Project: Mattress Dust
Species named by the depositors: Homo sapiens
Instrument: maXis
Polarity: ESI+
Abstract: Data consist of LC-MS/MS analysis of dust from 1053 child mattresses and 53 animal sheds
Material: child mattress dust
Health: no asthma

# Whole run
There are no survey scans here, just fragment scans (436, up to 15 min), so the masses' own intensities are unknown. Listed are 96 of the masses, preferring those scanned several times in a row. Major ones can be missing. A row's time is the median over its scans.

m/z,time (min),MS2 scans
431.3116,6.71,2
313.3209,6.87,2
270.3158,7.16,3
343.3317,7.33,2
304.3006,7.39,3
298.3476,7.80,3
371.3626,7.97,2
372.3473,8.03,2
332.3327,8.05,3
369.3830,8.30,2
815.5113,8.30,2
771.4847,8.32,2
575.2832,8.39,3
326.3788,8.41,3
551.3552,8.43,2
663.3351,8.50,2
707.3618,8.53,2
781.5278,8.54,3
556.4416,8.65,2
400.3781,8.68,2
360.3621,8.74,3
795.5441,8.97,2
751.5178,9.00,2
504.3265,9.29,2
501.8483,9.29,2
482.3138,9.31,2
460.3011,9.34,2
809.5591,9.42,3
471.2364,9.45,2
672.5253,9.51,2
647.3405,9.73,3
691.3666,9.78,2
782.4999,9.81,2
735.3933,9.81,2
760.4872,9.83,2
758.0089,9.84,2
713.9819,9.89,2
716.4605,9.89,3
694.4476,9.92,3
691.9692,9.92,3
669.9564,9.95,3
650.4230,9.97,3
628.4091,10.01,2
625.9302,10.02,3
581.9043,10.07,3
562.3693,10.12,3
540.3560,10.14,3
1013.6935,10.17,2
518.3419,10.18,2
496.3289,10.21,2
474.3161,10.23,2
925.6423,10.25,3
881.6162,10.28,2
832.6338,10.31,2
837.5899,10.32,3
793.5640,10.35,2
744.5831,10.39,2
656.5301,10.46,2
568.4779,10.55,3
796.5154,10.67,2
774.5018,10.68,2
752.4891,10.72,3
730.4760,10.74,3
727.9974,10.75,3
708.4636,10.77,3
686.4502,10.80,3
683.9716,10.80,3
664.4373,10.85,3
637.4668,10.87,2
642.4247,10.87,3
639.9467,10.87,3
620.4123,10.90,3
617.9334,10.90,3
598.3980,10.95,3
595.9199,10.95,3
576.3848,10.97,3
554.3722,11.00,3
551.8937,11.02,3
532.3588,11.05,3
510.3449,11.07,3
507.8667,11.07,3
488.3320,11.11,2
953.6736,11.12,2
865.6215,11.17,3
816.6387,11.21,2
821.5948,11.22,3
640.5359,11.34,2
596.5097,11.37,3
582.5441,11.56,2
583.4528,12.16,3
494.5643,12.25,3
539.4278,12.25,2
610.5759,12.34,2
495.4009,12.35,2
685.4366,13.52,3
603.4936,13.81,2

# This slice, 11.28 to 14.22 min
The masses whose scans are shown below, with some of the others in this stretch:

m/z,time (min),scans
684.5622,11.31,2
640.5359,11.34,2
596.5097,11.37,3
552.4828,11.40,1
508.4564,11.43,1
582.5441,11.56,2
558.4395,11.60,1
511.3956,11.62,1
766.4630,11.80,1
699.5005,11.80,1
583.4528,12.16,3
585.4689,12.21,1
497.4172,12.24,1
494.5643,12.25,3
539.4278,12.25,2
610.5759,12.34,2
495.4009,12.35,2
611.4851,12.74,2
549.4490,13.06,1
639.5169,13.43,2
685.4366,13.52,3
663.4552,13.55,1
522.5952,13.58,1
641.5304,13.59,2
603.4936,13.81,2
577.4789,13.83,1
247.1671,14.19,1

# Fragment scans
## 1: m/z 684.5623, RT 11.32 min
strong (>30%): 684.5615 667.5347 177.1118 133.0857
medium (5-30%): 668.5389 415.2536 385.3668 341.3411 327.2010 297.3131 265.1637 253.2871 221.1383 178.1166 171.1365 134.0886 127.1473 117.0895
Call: Ion C36H78NO10+, likely [M+NH4]+ of C36H74O10; structure open. Confidence 0.99. Class: Organooxygen compounds.
Candidates for C36H74O10 [M+NH4]+, with the chance of each: 0.50 CCCCCCCCCCCCCCCCCCOCCOCCOCCOCCOCCOCCOCCOCCOCCO; 0.50 other
Assigned peaks: m/z 117.0895 C6H13O2+; m/z 127.1473 C9H19+; m/z 171.1365 C10H19O2+; m/z 253.2871 C18H37+; m/z 265.1637 C12H25O6+; m/z 297.3131 C20H41O+; m/z 327.2010 C14H31O8+; m/z 341.3411 C22H45O2+; m/z 415.2536 C18H39O10+; m/z 667.5347 C36H75O10+; m/z 684.5615 C36H78NO10+ (precursor)

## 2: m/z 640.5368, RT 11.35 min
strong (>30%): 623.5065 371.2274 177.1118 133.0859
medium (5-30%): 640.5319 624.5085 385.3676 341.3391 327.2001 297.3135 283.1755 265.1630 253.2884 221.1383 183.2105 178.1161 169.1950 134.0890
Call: [M+NH4]+ of C34H70O9; a weak lead is CCCCCCCCCCCCCCCCCCOCCOCCOCCOCCOCCOCCOCCOCCO or something close to it. Confidence 0.52.
Assigned peaks: m/z 169.1950 C12H25+; m/z 183.2105 C13H27+; m/z 253.2884 C18H37+; m/z 265.1630 C12H25O6+; m/z 283.1755 C12H27O7+; m/z 297.3135 C20H41O+; m/z 327.2001 C14H31O8+; m/z 341.3391 C22H45O2+; m/z 371.2274 C16H35O9+; m/z 623.5065 C34H71O9+; m/z 640.5319 C34H74NO9+ (precursor)

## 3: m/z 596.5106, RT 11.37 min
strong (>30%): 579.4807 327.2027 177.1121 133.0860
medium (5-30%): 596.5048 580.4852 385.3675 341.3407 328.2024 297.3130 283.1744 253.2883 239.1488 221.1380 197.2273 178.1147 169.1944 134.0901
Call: [M+NH4]+ of C32H66O8; a weak lead is CCCCCCCCCCCCCCCCCCOCCOCCOCCOCCOCCOCCOCCO or something close to it. Confidence 0.52. Class: Organooxygen compounds.
Assigned peaks: m/z 169.1944 C12H25+; m/z 197.2273 C14H29+; m/z 239.1488 C10H23O6+; m/z 253.2883 C18H37+; m/z 283.1744 C12H27O7+; m/z 297.3130 C20H41O+; m/z 327.2027 C14H31O8+; m/z 579.4807 C32H67O8+; m/z 596.5048 C32H70NO8+ (precursor)

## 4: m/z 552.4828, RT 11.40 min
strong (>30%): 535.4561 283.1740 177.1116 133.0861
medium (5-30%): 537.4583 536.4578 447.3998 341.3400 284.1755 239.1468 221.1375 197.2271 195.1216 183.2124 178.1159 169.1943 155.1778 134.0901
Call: [M+NH4]+ of C30H62O7; a weak lead is CCCCCCCCCCCCCCCCCCOCCOCCOCCOCCOCCOCCO or something close to it. Confidence 0.51. Class: Organooxygen compounds.
Candidates for C30H62O7 [M+NH4]+, with the chance of each: 0.41 CCCCCCCCCCCCCCCCCCOCCOCCOCCOCCOCCOCCO; 0.59 other
Assigned peaks: m/z 155.1778 C11H23+; m/z 169.1943 C12H25+; m/z 183.2124 C13H27+; m/z 195.1216 C8H19O5+; m/z 197.2271 C14H29+; m/z 239.1468 C10H23O6+; m/z 283.1740 C12H27O7+; m/z 447.3998 C26H55O5+; m/z 535.4561 C30H63O7+

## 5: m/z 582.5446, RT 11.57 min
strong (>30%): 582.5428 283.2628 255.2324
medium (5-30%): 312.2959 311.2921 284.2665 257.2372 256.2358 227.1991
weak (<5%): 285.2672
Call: Best ion formula, uncertain: C36H72NO4+. Confidence 0.82. Class: Fatty Acyls.
Assigned peaks: m/z 227.1991 C14H27O2+; m/z 255.2324 C16H31O2+; m/z 283.2628 C18H35O2+; m/z 311.2921 C20H39O2+; m/z 582.5428 C36H72NO4+ (precursor)

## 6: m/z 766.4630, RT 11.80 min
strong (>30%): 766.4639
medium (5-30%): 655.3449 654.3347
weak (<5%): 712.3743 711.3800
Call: [M+H]+ of C44H59N7O5; best candidate, uncertain: Iscotrizinol, CCCCC(CC)COC(=O)c1ccc(Nc2nc(Nc3ccc(C(=O)NC(C)(C)C)cc3)nc(Nc3ccc(C(=O)OCC(CC)CCCC)cc3)n2)cc1. Confidence 0.61. Class: Benzene and substituted derivatives. A better scan would help confirm this.
Candidates for C44H59N7O5 [M+H]+, with the chance of each: 0.61 Iscotrizinol, CCCCC(CC)COC(=O)c1ccc(Nc2nc(Nc3ccc(C(=O)NC(C)(C)C)cc3)nc(Nc3ccc(C(=O)OCC(CC)CCCC)cc3)n2)cc1; 0.08 CCCCNC(=O)c1ccc(Nc2nc(Nc3ccc(C(=O)OCC(CC)CCCC)cc3)nc(Nc3ccc(C(=O)OCC(CC)CCCC)cc3)n2)cc1; 0.07 CCC(CC)CCCOC(=O)c1ccc(Nc2nc(Nc3ccc(C(=O)NC(C)(C)C)cc3)nc(Nc3ccc(C(=O)OCCCC(CC)CC)cc3)n2)cc1; 0.24 other
Assigned peaks: m/z 654.3347 C36H44N7O5+; m/z 766.4639 C44H60N7O5+ (precursor)

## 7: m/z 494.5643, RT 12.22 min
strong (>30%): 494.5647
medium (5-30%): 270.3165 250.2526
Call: [M]+ of C34H72N; a weak lead is Dihexadecyldimethylammonium, CCCCCCCCCCCCCCCC[N+](C)(C)CCCCCCCCCCCCCCCC or something close to it. A better scan would help confirm this. Confidence 0.62.
Assigned peaks: m/z 270.3165 C18H40N+; m/z 494.5647 C34H72N+ (precursor)

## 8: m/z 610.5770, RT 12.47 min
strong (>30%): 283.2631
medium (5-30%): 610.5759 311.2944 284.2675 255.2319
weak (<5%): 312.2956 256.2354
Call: Best ion formula, uncertain: C38H76NO4+. Confidence 0.82.
Candidates for C38H76NO4 [M]+, with the chance of each: 0.36 bis(2-hexadecanoyloxyethyl)-dimethylazanium, CCCCCCCCCCCCCCCC(=O)OCC[N+](C)(C)CCOC(=O)CCCCCCCCCCCCCCC; 0.64 other
Assigned peaks: m/z 255.2319 C16H31O2+; m/z 283.2631 C18H35O2+; m/z 311.2944 C20H39O2+; m/z 610.5759 C38H76NO4+ (precursor)

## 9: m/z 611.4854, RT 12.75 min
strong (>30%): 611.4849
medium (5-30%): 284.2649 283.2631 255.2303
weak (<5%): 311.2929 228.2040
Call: Best ion formula, uncertain: C34H68NaO7+. Confidence 0.66.
Candidates for C34H68O7 [M+Na]+, with the chance of each: 0.18 CCCCCCCCCCCCCCCC(=O)OCCOCCOCCOCCOCCOCCCCCCCC; 0.12 CCCCCCCCCCCCCCCCCC(=O)OCCOCCOCCOCCOCCOCCCCCC; 0.70 other
Assigned peaks: m/z 255.2303 C16H31O2+; m/z 283.2631 C18H35O2+; m/z 311.2929 C20H39O2+; m/z 611.4849 C34H68NaO7+ (precursor)

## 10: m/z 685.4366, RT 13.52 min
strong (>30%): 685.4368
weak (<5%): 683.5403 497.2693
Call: Ion formula C42H63NaO4P+; adduct and structure open. Another ion of the same compound would help confirm this.

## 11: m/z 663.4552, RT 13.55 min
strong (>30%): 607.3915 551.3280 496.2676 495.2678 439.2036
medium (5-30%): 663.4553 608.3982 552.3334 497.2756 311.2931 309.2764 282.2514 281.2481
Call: Tentative: Tris(2,4-di-tert-butylphenyl)phosphate (C42H63O4P, [M+H]+), CC(C)(C)c1ccc(OP(=O)(Oc2ccc(C(C)(C)C)cc2C(C)(C)C)Oc2ccc(C(C)(C)C)cc2C(C)(C)C)c(C(C)(C)C)c1, or a close isomer. Belongs to Organic phosphoric acids and derivatives.
Assigned peaks: m/z 439.2036 C26H32O4P+; m/z 495.2678 C30H40O4P+; m/z 497.2756 C30H42O4P+; m/z 551.3280 C34H48O4P+; m/z 607.3915 C38H56O4P+; m/z 663.4553 C42H64O4P+ (precursor)

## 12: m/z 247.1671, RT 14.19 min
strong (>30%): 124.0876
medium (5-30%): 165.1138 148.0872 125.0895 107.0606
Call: Best ion formula, uncertain: C12H19N6+. Confidence 0.74.
Assigned peaks: m/z 107.0606 C6H7N2+; m/z 124.0876 C6H10N3+; m/z 148.0872 C8H10N3+; m/z 165.1138 C8H13N4+

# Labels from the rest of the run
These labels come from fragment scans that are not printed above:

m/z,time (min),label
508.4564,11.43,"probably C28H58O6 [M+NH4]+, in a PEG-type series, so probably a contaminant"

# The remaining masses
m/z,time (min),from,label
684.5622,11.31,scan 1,"probably C36H74O10 [M+NH4]+, in a PEG-type series, so probably a contaminant"
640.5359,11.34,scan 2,"tentatively CCCCCCCCCCCCCCCCCCOCCOCCOCCOCCOCCOCCOCCOCCO or an isomer, C34H70O9 [M+NH4]+, usually a lab contaminant"
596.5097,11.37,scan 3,"tentatively CCCCCCCCCCCCCCCCCCOCCOCCOCCOCCOCCOCCOCCO or an isomer, C32H66O8 [M+NH4]+, usually a lab contaminant"
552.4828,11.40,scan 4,"tentatively CCCCCCCCCCCCCCCCCCOCCOCCOCCOCCOCCOCCO or an isomer, C30H62O7 [M+NH4]+, usually a lab contaminant"
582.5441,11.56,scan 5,tentatively C36H72NO4+
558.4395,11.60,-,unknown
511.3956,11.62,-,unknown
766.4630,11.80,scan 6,"tentatively Iscotrizinol, C44H59N7O5 [M+H]+, usually a lab contaminant"
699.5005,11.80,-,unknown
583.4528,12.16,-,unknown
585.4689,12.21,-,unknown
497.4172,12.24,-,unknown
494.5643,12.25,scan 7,"tentatively Dihexadecyldimethylammonium or an isomer, C34H72N [M]+, usually a lab contaminant"
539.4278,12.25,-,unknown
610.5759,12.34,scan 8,tentatively C38H76NO4+
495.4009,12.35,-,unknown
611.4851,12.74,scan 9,tentatively C34H68NaO7+
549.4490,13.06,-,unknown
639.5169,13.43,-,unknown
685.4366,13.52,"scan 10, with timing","probably [M+Na]+ of the molecule that gives 663.4552 (tentatively Tris(2,4-di-tert-butylphenyl)phosphate or an isomer), usually a lab contaminant"
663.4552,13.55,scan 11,"tentatively Tris(2,4-di-tert-butylphenyl)phosphate or an isomer, C42H63O4P [M+H]+, usually a lab contaminant"
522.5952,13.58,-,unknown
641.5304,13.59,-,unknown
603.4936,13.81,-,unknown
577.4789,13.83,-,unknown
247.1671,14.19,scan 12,tentatively C12H19N6+

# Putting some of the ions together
- At 13.55 min, 2 masses probably come from one molecule, tentatively Tris(2,4-di-tert-butylphenyl)phosphate or an isomer (C42H63O4P), usually a lab contaminant: 663.4552 [M+H]+ and 685.4366 [M+Na]+.